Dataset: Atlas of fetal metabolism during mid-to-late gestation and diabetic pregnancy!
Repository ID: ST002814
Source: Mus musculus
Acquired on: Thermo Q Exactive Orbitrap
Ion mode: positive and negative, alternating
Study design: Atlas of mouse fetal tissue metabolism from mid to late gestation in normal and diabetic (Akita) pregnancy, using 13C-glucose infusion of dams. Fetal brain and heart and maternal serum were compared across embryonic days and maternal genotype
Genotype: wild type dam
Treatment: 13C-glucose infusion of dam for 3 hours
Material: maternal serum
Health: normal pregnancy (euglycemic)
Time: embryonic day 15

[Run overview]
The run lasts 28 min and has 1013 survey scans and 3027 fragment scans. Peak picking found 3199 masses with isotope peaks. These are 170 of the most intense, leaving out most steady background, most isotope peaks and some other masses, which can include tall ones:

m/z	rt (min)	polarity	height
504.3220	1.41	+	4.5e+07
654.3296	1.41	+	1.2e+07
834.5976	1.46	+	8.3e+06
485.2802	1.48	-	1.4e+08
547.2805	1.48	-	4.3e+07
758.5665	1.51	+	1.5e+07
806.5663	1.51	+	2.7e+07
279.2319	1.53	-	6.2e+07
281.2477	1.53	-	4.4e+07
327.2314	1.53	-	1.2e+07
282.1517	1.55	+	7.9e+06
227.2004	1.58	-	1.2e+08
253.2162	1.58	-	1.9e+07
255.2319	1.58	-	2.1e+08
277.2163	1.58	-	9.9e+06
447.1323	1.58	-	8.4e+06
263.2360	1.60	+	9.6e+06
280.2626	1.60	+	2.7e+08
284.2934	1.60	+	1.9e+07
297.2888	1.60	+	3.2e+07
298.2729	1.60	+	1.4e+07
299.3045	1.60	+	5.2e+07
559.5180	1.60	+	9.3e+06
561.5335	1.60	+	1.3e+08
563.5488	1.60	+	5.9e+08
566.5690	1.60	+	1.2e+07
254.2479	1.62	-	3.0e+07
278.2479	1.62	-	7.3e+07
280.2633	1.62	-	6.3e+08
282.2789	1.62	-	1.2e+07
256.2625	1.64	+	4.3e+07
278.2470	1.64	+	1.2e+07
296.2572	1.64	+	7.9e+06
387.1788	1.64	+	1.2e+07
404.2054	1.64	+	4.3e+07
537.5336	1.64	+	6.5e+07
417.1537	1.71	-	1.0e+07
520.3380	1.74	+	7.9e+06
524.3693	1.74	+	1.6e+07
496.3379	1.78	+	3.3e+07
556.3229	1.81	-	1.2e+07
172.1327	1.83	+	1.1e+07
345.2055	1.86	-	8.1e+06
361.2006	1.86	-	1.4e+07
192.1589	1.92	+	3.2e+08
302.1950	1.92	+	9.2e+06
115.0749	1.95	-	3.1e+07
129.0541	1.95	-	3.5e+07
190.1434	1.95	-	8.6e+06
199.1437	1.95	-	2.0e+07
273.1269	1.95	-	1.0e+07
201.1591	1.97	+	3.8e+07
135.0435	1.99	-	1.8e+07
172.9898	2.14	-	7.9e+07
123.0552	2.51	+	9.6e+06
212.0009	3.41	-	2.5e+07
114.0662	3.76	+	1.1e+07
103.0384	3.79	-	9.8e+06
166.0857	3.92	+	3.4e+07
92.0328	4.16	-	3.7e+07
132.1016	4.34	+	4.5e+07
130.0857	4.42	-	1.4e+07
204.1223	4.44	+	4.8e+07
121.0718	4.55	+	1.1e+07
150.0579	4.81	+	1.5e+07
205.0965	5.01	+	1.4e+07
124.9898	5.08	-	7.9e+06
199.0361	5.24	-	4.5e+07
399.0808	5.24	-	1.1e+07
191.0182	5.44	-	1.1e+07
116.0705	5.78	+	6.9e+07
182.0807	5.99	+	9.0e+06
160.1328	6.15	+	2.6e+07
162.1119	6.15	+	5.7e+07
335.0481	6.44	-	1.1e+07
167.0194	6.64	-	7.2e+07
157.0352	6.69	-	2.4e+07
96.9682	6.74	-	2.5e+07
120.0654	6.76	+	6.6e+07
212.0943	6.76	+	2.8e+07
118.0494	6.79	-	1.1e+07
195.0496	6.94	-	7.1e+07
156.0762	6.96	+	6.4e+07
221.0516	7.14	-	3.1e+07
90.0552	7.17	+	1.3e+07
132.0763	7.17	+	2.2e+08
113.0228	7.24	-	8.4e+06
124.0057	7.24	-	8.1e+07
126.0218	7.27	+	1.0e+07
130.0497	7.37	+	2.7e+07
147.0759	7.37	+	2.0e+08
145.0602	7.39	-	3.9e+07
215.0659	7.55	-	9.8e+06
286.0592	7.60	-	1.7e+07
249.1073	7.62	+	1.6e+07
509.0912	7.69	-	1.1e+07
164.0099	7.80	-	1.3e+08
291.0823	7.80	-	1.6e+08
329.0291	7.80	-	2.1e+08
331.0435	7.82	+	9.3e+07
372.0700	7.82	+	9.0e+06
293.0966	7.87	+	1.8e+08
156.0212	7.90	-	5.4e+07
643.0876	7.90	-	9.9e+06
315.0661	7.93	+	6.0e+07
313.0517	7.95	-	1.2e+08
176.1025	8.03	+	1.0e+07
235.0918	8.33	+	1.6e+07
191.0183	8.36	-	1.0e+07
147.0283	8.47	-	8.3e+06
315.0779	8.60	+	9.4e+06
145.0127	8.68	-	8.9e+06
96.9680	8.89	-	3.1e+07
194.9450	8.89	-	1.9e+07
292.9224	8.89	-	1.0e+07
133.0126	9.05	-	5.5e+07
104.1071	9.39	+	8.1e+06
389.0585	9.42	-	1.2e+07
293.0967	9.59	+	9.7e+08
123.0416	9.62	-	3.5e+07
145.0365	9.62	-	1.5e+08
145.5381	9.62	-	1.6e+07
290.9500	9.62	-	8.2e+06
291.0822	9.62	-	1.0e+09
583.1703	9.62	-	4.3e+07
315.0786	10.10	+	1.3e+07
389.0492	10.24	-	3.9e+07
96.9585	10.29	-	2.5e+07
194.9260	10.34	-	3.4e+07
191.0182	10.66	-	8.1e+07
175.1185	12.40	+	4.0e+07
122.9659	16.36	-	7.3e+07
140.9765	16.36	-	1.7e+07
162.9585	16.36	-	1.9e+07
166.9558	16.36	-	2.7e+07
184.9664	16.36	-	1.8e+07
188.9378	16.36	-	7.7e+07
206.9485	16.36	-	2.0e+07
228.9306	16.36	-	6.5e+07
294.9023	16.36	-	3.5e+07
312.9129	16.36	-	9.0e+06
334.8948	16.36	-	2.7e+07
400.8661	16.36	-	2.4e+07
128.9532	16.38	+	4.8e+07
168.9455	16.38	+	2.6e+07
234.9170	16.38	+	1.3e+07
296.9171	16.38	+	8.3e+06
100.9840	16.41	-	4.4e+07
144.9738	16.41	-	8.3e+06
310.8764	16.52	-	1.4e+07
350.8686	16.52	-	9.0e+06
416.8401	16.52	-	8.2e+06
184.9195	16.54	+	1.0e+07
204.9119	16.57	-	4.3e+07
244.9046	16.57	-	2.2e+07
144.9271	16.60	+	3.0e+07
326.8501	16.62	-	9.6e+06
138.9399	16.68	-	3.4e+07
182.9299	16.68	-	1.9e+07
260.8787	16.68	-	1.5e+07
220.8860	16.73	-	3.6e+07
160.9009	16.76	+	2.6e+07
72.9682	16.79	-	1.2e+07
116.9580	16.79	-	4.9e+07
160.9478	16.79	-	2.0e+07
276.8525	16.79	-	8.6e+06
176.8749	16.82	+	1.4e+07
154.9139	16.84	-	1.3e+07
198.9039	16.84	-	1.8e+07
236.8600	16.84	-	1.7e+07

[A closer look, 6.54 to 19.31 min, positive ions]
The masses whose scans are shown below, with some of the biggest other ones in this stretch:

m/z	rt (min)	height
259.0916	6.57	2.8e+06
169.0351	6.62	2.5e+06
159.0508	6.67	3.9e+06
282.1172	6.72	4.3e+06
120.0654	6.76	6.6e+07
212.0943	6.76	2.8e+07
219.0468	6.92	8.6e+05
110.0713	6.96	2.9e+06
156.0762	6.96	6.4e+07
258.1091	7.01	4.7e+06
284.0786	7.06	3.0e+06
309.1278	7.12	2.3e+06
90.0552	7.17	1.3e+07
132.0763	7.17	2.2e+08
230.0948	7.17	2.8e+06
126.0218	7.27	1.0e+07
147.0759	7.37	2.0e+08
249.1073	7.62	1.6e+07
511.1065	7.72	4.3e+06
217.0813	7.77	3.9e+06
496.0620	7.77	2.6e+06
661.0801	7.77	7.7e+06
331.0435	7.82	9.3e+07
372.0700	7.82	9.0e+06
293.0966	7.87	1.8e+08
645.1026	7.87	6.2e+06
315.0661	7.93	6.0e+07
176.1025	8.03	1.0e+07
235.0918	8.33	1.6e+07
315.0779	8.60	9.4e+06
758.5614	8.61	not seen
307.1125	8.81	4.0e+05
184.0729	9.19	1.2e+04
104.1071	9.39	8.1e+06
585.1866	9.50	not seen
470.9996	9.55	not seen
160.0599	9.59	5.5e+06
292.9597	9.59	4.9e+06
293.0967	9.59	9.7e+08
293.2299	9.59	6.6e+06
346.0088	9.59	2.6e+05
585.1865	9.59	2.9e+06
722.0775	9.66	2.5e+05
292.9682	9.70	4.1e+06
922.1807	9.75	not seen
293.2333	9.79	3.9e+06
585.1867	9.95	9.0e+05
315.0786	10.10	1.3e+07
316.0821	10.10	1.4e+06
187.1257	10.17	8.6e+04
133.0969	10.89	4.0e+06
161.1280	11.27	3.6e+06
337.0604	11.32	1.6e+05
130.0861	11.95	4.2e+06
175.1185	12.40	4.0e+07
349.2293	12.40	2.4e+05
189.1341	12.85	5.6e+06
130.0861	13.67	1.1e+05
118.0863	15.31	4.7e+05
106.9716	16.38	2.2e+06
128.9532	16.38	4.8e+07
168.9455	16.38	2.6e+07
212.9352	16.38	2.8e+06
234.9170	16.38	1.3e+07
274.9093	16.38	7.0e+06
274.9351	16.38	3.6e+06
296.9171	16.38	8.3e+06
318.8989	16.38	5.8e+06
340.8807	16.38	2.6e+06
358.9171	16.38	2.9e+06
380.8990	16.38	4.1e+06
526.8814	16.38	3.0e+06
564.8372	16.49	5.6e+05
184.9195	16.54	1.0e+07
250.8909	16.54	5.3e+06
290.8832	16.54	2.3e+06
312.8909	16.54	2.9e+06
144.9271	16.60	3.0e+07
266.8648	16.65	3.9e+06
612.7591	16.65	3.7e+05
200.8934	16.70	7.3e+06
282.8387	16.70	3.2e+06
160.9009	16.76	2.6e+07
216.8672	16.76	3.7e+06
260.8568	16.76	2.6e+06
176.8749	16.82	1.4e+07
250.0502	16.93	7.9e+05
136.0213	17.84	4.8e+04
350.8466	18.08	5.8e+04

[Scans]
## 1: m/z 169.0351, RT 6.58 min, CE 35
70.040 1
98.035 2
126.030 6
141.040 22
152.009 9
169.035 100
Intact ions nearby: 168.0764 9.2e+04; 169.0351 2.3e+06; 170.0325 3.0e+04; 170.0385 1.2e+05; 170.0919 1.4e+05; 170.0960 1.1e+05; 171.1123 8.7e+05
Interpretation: Level 2: Uric acid | C5H4N4O3 | [M+H]+ | O=c1[nH]c(=O)c2[nH]c(=O)[nH]c2[nH]1.
Peak formulas, by exact mass:
169.035 = precursor
141.040 = C4H5N4O2+ (loss of CO)
126.030 = C4H4N3O2+ (loss of HNCO)
98.035 = C3H4N3O+ (loss of C2HNO2)

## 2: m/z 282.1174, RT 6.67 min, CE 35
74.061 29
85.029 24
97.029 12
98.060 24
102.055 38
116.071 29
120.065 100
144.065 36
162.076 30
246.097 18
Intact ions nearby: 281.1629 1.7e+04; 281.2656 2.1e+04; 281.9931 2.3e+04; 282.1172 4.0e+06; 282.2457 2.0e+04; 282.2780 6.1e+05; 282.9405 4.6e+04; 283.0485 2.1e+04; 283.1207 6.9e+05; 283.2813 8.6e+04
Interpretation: C10H20NO8+; most likely C10H19NO8 as [M+H]+. No structure assigned.
Possible structures for C10H19NO8 [M+H]+ (probability):
0.17 CC(O)C(NC1OC(CO)C(O)C(O)C1O)C(=O)O
0.10 O-(alpha-mannosyl)-threonine, CC(OC1OC(CO)C(O)C(O)C1O)C(N)C(=O)O
0.05 CC(O)C(NC1(CO)OC(CO)C(O)C1O)C(=O)O
0.68 something else
Peak formulas, by exact mass:
246.097 = C10H16NO6+ (loss of 2 H2O)
162.076 = C6H12NO4+ (loss of C4H8O4)
144.065 = C6H10NO3+ (loss of C4H10O5)
120.065 = C4H10NO3+ (loss of C6H10O5)
116.071 = C5H10NO2+ (loss of C5H10O6)
102.055 = C4H8NO2+ (loss of C6H12O6)
98.060 = C5H8NO+ (loss of C5H12O7)
97.029 = C5H5O2+
85.029 = C4H5O2+ (loss of C6H15NO6)
74.061 = C3H8NO+

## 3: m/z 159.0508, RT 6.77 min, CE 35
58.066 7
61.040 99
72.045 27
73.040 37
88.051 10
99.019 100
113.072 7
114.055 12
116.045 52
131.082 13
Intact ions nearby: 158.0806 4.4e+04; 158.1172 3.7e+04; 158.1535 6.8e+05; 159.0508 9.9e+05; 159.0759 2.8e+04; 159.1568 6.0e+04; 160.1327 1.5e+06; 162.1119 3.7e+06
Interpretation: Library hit: Allantoin; C4H6N4O3; [M+H]+; NC(=O)NC1NC(=O)NC1=O. The spectrum does not separate it from allantonin (NC(=O)Nc1[nH]c(=O)[nH]c1O).
Peak formulas, by exact mass:
116.045 = C3H6N3O2+ (loss of HNCO)
99.019 = C3H3N2O2+ (loss of CH4N2O)
73.040 = C2H5N2O+ (loss of C2H2N2O2)
72.045 = C3H6NO+ (loss of CHN3O2)

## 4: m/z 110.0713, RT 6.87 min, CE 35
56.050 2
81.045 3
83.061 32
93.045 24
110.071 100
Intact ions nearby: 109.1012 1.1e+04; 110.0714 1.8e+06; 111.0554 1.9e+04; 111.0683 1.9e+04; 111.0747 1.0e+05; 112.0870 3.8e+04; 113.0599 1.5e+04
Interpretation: C5H8N3+; most likely C5H7N3 as [M+H]+. No structure assigned.
Possible structures for C5H7N3 [M+H]+ (probability):
0.07 2-(1H-imidazol-5-yl)ethenamine, NC=Cc1cnc[nH]1
0.04 3,4-diaminopyridine, N=c1cc[nH]cc1N
0.89 something else
Peak formulas, by exact mass:
110.071 = precursor
93.045 = C5H5N2+ (loss of NH3)
83.061 = C4H7N2+ (loss of HCN)
81.045 = C4H5N2+ (loss of CH3N)
56.050 = C3H6N+ (loss of C2H2N2)

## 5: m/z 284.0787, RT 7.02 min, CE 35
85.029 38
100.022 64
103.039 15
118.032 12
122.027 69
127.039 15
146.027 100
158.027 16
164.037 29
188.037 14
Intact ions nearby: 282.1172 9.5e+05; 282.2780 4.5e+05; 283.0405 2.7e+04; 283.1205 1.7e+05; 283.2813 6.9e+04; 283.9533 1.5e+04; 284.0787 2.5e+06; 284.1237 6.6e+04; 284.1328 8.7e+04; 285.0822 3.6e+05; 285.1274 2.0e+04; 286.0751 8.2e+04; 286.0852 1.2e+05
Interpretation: C9H18NO7S+; most likely C9H17NO7S as [M+H]+. No structure assigned.
Possible structures for C9H17NO7S [M+H]+ (probability):
0.16 O=C(O)C1CSC(C(O)C(O)C(O)C(O)CO)N1
0.04 O=C(O)C(CS)NC1OC(CO)C(O)C(O)C1O
0.04 O=CC(NC(CS)C(=O)O)C(O)C(O)C(O)CO
0.76 something else
Peak formulas, by exact mass:
188.037 = C7H10NO3S+
164.037 = C5H10NO3S+ (loss of C4H8O4)
158.027 = C6H8NO2S+
146.027 = C5H8NO2S+ (loss of C4H10O5)
127.039 = C6H7O3+
122.027 = C3H8NO2S+ (loss of C6H10O5)
118.032 = C4H8NOS+ (loss of C5H10O6)
103.039 = C4H7O3+ (loss of C5H11NO4S)
100.022 = C4H6NS+ (loss of C5H12O7)
85.029 = C4H5O2+ (loss of C5H13NO5S)

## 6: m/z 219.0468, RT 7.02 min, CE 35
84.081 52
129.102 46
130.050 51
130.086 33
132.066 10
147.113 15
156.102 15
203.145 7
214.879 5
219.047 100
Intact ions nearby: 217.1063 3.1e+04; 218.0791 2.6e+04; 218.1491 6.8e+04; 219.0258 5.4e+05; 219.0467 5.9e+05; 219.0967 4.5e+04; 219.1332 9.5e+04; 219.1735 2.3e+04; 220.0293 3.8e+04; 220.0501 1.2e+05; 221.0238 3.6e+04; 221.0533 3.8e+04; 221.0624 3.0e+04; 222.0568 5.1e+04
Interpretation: No annotation. The spectrum may be mixed.

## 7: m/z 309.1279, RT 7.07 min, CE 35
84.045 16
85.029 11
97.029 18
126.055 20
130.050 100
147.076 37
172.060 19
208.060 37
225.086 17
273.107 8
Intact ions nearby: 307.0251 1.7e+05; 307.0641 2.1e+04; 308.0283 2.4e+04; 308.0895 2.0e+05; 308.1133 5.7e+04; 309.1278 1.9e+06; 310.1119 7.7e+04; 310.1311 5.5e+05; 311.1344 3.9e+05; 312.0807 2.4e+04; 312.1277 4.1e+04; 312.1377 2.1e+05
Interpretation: C11H21N2O8+; most likely C11H20N2O8 as [M+H]+. No structure assigned.
Possible structures for C11H20N2O8 [M+H]+ (probability):
0.12 NC(=O)CCC(NCC1(O)OCC(O)C(O)C1O)C(=O)O
0.10 NC(=O)CCC(NCC(=O)C(O)C(O)C(O)CO)C(=O)O
0.09 NC(=O)CCC(NC(C=O)C(O)C(O)C(O)CO)C(=O)O (in silico)
0.05 NC(=O)CCC(NC1OC(CO)C(O)C(O)C1O)C(=O)O
0.64 something else
Peak formulas, by exact mass:
273.107 = C11H17N2O6+ (loss of 2 H2O)
225.086 = C10H13N2O4+
208.060 = C10H10NO4+
172.060 = C7H10NO4+ (loss of C4H11NO4)
147.076 = C5H11N2O3+ (loss of C6H10O5)
130.050 = C5H8NO3+ (loss of C6H13NO5)
126.055 = C6H8NO2+ (loss of C5H13NO6)
97.029 = C5H5O2+
85.029 = C4H5O2+
84.045 = C4H6NO+

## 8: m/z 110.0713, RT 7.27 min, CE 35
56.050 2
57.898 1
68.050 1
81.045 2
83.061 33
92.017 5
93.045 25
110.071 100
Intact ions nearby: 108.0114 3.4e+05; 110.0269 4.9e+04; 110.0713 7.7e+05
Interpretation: C5H8N3+; most likely C5H7N3 as [M+H]+. No structure assigned.
Possible structures for C5H7N3 [M+H]+ (probability):
0.07 2-(1H-imidazol-5-yl)ethenamine, NC=Cc1cnc[nH]1
0.04 3,4-diaminopyridine, N=c1cc[nH]cc1N
0.89 something else
Peak formulas, by exact mass:
110.071 = precursor
93.045 = C5H5N2+ (loss of NH3)
83.061 = C4H7N2+ (loss of HCN)
81.045 = C4H5N2+ (loss of CH3N)
56.050 = C3H6N+ (loss of C2H2N2)

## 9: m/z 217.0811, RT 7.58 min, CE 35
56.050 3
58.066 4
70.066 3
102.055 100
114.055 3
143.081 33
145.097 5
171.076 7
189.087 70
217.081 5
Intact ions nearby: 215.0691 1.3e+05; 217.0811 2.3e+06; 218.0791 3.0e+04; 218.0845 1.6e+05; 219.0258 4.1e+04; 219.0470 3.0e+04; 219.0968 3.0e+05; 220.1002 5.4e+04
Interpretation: C8H13N2O5+; most likely C8H12N2O5 as [M+H]+. No structure assigned. Likely class: Carboxylic acids and derivatives.
Possible structures (probability):
0.19 2-[4-(carboxymethyl)-3-oxopiperazin-1-yl]acetic acid, O=C(O)CN1CCN(CC(=O)O)C(=O)C1 as [M+H]+
0.13 Ethylenediaminetriacetic acid, O=C(O)CNCCN(CC(=O)O)CC(=O)O as [M+H-H2O]+
0.03 CC(C(=O)O)N1CC(C(=O)O)NCC1=O as [M+H]+ (in silico)
0.65 something else
Peak formulas, by exact mass:
217.081 = precursor
189.087 = C7H13N2O4+ (loss of CO)
171.076 = C7H11N2O3+ (loss of CH2O2)
145.097 = C6H13N2O2+ (loss of C2O3)
143.081 = C6H11N2O2+ (loss of C2H2O3)
102.055 = C4H8NO2+ (loss of C4H5NO3)
58.066 = C3H8N+ (loss of C5H5NO5)

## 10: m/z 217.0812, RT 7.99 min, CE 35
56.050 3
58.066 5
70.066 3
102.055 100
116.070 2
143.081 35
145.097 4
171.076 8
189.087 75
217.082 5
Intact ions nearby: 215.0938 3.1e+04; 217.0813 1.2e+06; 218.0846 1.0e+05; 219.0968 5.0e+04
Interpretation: C8H13N2O5+; most likely C8H12N2O5 as [M+H]+. No structure assigned.
Possible structures (probability):
0.19 2-[4-(carboxymethyl)-3-oxopiperazin-1-yl]acetic acid, O=C(O)CN1CCN(CC(=O)O)C(=O)C1 as [M+H]+
0.13 Ethylenediaminetriacetic acid, O=C(O)CNCCN(CC(=O)O)CC(=O)O as [M+H-H2O]+
0.03 CC(C(=O)O)N1CC(C(=O)O)NCC1=O as [M+H]+ (in silico)
0.65 something else
Peak formulas, by exact mass:
217.082 = precursor
189.087 = C7H13N2O4+ (loss of CO)
171.076 = C7H11N2O3+ (loss of CH2O2)
145.097 = C6H13N2O2+ (loss of C2O3)
143.081 = C6H11N2O2+ (loss of C2H2O3)
102.055 = C4H8NO2+ (loss of C4H5NO3)
58.066 = C3H8N+ (loss of C5H5NO5)

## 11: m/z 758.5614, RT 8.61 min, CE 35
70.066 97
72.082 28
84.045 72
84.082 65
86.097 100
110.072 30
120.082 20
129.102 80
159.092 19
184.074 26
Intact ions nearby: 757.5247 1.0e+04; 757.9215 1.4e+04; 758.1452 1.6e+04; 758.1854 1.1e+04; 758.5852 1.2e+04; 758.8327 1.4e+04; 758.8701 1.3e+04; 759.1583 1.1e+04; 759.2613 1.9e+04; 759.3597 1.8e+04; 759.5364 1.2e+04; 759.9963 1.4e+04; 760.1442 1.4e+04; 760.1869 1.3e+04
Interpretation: Low-mass fragments fit 129.102 C6H13N2O+, 120.082 C8H10N+, 86.097 C5H12N+, 84.082 C5H10N+, 84.045 C4H6NO+, 72.082 C4H10N+, 70.066 C4H8N+.

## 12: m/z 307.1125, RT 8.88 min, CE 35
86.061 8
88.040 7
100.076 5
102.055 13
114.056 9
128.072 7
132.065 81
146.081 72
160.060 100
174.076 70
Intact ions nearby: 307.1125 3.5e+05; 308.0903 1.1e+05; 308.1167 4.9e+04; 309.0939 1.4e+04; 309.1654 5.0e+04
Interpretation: C11H19N2O8+; most likely C11H18N2O8 as [M+H]+. No structure assigned.
Possible structures for C11H18N2O8 [M+H]+ (probability):
0.14 CC(C(=O)O)N(CCN(CC(=O)O)CC(=O)O)CC(=O)O
0.04 COC(=O)CN(CCN(CC(=O)O)CC(=O)O)CC(=O)O (in silico)
0.03 CC(CN(CC(=O)O)CC(=O)O)N(CC(=O)O)CC(=O)O
0.79 something else
Peak formulas, by exact mass:
174.076 = C7H12NO4+ (loss of C4H7NO4)
160.060 = C6H10NO4+ (loss of C5H9NO4)
146.081 = C6H12NO3+ (loss of C5H7NO5)
132.065 = C5H10NO3+ (loss of C6H9NO5)
128.072 = C6H10NO2+ (loss of C5H9NO6)
102.055 = C4H8NO2+
100.076 = C5H10NO+
88.040 = C3H6NO2+

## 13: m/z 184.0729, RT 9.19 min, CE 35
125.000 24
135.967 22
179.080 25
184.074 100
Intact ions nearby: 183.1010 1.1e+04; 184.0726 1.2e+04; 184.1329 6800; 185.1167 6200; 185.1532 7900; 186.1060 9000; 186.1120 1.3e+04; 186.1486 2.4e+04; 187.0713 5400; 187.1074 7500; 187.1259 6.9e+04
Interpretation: Tentative composition C5H15NO4P+.

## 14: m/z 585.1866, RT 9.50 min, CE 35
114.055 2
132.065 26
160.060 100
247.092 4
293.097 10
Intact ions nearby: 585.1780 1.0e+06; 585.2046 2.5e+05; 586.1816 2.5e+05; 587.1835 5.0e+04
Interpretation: Ion formula C20H33N4O16+; adduct and structure open.
Peak formulas, by exact mass:
293.097 = C10H17N2O8+
160.060 = C6H10NO4+
132.065 = C5H10NO3+

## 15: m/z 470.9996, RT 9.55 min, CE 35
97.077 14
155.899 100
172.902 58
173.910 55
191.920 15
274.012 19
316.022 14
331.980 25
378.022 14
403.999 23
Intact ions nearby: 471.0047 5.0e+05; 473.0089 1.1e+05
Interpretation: Low-mass fragments fit 97.077 C5H9N2+.

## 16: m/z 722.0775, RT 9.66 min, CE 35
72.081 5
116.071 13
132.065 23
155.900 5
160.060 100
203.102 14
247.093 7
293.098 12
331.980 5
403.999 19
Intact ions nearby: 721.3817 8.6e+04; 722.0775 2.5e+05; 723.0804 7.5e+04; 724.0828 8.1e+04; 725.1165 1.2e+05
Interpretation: Low-mass fragments fit 132.065 C5H10NO3+, 116.071 C5H10NO2+.

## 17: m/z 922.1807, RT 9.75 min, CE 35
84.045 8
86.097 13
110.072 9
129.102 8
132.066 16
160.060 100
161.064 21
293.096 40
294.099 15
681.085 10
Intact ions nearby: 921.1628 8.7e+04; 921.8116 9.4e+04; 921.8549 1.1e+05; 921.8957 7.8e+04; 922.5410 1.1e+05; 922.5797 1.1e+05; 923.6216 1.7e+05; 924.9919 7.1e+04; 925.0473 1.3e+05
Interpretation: Low-mass fragments fit 132.066 C5H10NO3+, 86.097 C5H12N+, 84.045 C4H6NO+.

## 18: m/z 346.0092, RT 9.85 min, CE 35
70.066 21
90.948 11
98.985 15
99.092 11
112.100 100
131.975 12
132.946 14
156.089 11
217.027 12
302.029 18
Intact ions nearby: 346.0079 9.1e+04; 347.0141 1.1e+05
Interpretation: Low-mass fragments fit 99.092 C5H11N2+, 70.066 C4H8N+.

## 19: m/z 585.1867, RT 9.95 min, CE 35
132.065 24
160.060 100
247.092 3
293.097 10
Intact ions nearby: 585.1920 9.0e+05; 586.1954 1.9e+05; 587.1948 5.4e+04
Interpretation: Ion formula C20H33N4O16+; adduct and structure open. Likely class: Carboxylic acids and derivatives.
Peak formulas, by exact mass:
293.097 = C10H17N2O8+
160.060 = C6H10NO4+
132.065 = C5H10NO3+

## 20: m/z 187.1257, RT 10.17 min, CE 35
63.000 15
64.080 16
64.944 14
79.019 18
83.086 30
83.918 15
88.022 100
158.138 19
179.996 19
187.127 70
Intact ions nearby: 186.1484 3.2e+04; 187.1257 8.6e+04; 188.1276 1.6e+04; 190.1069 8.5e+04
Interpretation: Low-mass fragments fit 83.086 C6H11+. Tentative formulas, best first: C9H19N2S+ 0.25.

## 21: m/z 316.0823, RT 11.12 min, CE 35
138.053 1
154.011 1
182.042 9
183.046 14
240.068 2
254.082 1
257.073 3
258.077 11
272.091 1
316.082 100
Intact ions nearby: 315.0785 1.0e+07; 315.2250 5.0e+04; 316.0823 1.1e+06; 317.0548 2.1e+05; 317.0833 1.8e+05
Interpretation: Ion formula C10H16N2NaO8+; adduct and structure open. The selected precursor is its M+1 isotope peak.

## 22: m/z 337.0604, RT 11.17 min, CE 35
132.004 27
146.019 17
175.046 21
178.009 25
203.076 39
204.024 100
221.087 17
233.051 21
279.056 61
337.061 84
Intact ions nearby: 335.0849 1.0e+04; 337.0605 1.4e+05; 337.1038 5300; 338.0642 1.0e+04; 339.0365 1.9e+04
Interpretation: Unknown.

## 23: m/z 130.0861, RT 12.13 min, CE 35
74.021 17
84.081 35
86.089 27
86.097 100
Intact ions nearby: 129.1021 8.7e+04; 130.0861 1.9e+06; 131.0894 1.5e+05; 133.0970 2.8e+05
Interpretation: C6H12NO2+; most likely C6H11NO2 as [M+H]+. No structure assigned.
Peak formulas, by exact mass:
86.097 = C5H12N+ (loss of CO2)
84.081 = C5H10N+ (loss of CH2O2)

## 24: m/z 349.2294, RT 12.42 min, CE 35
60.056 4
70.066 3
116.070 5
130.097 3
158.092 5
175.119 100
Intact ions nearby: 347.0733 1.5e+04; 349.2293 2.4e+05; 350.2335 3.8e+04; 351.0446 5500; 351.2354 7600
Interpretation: Ion formula C12H29N8O4+; adduct and structure open. Likely class: Carboxylic acids and derivatives.
Peak formulas, by exact mass:
175.119 = C6H15N4O2+ (loss of C6H14N4O2)
158.092 = C6H12N3O2+ (loss of C6H17N5O2)
116.070 = C5H10NO2+

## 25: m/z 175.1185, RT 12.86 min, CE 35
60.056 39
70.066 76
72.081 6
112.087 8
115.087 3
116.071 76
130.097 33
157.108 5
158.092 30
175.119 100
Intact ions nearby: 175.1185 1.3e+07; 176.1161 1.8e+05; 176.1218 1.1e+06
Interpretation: Putatively Arginine (C6H14N4O2, [M+H]+): N=C(N)NCCCC(N)C(=O)O.
Peak formulas, by exact mass:
175.119 = precursor
158.092 = C6H12N3O2+ (loss of NH3)
157.108 = C6H13N4O+ (loss of H2O)
130.097 = C5H12N3O+ (loss of CH3NO)
116.071 = C5H10NO2+ from *CCCC(N)C(=O)O
115.087 = C5H11N2O+ (loss of CH4N2O)
112.087 = C5H10N3+ (loss of CH5NO2)
72.081 = C4H10N+ (loss of C2H5N3O2)
70.066 = C4H8N+ (loss of C2H7N3O2)

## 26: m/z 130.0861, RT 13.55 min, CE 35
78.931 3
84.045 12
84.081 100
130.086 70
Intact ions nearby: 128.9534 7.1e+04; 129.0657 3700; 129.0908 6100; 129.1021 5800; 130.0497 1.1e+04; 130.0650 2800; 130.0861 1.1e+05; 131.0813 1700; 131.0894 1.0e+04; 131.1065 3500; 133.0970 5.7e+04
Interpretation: C6H12NO2+; most likely C6H11NO2 as [M+H]+. No structure assigned.
Possible structures for C6H11NO2 [M+H]+ (probability):
0.11 cycloleucine, NC1(C(=O)O)CCCC1
0.89 something else
Peak formulas, by exact mass:
130.086 = precursor
84.081 = C5H10N+ (loss of CH2O2)
84.045 = C4H6NO+ (loss of C2H6O)

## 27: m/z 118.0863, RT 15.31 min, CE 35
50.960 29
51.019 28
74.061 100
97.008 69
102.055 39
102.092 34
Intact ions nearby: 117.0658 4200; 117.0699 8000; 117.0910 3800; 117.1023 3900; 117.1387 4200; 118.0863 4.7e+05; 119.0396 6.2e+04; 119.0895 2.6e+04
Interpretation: Ion formula C5H12NO2+; adduct and structure open.

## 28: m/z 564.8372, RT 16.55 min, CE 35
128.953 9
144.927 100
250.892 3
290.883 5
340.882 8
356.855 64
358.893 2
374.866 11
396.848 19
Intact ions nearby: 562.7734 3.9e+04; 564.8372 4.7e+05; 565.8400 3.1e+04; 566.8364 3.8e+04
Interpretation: Reads as inorganic or metal-containing ion.

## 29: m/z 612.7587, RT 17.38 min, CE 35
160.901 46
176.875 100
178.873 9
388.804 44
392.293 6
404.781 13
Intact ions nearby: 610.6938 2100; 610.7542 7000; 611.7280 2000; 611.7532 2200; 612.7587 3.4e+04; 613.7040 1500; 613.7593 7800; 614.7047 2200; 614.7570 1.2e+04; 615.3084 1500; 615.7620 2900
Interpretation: Reads as inorganic or metal-containing ion.

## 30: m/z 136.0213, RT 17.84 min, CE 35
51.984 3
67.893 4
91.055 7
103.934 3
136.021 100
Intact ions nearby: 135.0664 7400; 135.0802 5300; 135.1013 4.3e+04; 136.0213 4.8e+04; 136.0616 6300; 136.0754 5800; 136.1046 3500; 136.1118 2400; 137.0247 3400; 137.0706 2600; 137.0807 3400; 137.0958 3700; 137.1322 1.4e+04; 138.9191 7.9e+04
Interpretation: Tentative composition C7H6NS+.

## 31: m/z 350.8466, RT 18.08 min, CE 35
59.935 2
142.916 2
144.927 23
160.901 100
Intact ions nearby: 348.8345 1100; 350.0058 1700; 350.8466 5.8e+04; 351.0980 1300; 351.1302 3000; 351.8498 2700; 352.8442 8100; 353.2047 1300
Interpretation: Reads as inorganic or metal-containing ion.

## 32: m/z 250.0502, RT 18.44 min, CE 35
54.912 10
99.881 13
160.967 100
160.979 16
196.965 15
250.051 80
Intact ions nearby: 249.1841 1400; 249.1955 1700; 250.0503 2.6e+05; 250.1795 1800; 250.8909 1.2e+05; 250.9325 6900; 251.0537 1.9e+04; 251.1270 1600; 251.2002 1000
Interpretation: Reads as inorganic or metal-containing ion.

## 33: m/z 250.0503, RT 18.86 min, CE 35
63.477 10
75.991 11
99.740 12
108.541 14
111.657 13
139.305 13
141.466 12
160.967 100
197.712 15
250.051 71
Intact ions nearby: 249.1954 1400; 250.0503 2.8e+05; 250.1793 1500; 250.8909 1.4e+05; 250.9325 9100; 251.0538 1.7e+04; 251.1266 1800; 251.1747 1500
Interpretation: Ion formula C7H17KNO4S+; adduct and structure open. This ion alone may not settle the call.
Peak formulas, by exact mass:
250.051 = precursor
160.967 = C3H6KO3S+ (loss of C4H11NO)

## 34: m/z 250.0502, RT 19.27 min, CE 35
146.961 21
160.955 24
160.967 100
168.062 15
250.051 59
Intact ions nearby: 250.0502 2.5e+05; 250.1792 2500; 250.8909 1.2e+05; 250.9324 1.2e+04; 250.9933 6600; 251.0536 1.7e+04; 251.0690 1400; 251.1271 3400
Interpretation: Reads as inorganic or metal-containing ion.

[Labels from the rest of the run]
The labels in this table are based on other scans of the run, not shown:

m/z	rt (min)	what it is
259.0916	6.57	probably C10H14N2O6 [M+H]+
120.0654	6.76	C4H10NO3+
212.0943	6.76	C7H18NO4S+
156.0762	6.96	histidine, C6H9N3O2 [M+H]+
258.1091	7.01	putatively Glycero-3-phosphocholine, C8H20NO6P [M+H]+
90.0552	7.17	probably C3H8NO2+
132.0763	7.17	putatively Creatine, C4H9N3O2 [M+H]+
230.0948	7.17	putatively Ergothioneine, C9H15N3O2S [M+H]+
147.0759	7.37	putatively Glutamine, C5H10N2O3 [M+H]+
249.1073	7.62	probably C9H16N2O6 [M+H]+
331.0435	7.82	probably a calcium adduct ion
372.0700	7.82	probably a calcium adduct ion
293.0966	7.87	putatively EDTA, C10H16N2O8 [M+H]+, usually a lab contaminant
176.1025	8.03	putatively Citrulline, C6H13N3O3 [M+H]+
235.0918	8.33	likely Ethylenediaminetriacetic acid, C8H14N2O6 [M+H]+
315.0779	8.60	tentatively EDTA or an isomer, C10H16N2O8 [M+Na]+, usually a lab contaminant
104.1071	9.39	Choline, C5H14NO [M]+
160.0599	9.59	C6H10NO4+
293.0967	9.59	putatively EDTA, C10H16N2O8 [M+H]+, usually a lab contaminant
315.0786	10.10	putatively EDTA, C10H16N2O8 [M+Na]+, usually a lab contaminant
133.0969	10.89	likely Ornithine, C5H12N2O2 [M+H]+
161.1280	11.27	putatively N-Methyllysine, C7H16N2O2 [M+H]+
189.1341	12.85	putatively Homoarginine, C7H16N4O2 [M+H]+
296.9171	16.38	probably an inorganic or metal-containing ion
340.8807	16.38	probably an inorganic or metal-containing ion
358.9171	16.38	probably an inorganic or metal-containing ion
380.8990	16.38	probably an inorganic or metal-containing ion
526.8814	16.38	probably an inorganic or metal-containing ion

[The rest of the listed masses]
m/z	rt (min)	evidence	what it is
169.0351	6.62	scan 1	putatively Uric acid, C5H4N4O3 [M+H]+
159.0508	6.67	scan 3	putatively Allantoin or an isomer, C4H6N4O3 [M+H]+
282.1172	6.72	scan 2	probably C10H19NO8 [M+H]+
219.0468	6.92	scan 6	no label
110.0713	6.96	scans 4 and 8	probably C5H7N3 [M+H]+
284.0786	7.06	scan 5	probably C9H17NO7S [M+H]+
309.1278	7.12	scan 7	probably C11H20N2O8 [M+H]+
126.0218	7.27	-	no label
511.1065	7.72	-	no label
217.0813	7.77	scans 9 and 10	probably C8H12N2O5 [M+H]+
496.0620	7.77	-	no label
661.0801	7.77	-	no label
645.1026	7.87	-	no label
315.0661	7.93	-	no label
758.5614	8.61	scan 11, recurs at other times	no label (perhaps background, or a peak's tail)
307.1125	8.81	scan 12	probably C11H18N2O8 [M+H]+
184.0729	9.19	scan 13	tentatively C5H15NO4P+
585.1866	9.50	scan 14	C20H33N4O16+ (not in the survey scan, so doubtful)
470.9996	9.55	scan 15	no label
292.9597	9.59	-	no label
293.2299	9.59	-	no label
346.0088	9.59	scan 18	no label
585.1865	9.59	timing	probably [2M+H]+ of the molecule that gives 293.0967 (putatively EDTA), usually a lab contaminant
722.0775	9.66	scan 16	no label
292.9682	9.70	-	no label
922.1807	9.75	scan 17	no label
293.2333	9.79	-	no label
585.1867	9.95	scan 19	C20H33N4O16+
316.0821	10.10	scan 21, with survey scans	probably an isotope peak of 315.0786
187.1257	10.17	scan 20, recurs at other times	no label (perhaps background, or a peak's tail)
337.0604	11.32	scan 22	no label
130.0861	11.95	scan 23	probably C6H11NO2 [M+H]+
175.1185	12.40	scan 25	putatively Arginine, C6H14N4O2 [M+H]+
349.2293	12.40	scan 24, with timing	probably [2M+H]+ of the molecule that gives 175.1185 (putatively Arginine)
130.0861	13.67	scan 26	probably C6H11NO2 [M+H]+
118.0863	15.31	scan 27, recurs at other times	probably C5H12NO2+ (perhaps background, or a peak's tail)
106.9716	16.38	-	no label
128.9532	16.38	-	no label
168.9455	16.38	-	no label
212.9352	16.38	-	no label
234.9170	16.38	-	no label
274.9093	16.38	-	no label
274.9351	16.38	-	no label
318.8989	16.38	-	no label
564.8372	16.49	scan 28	probably an inorganic or metal-containing ion
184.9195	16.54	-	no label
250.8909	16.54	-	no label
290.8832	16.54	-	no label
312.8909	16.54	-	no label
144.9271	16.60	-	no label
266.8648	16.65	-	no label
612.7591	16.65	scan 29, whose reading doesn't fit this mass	no label
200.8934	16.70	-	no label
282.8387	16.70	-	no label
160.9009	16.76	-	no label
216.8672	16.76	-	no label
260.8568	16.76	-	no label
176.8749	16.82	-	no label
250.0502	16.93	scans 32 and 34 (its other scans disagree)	probably an inorganic or metal-containing ion
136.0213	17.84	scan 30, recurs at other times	tentatively C7H6NS+ (perhaps background, or a peak's tail)
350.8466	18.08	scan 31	probably an inorganic or metal-containing ion

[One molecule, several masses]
- At 9.59 min, 2 masses probably come from one molecule, putatively EDTA (C10H16N2O8), usually a lab contaminant: 293.0967 [M+H]+ and 585.1865 [2M+H]+.
- At 12.40 min, 2 masses probably come from one molecule, putatively Arginine (C6H14N4O2): 175.1185 [M+H]+ and 349.2293 [2M+H]+.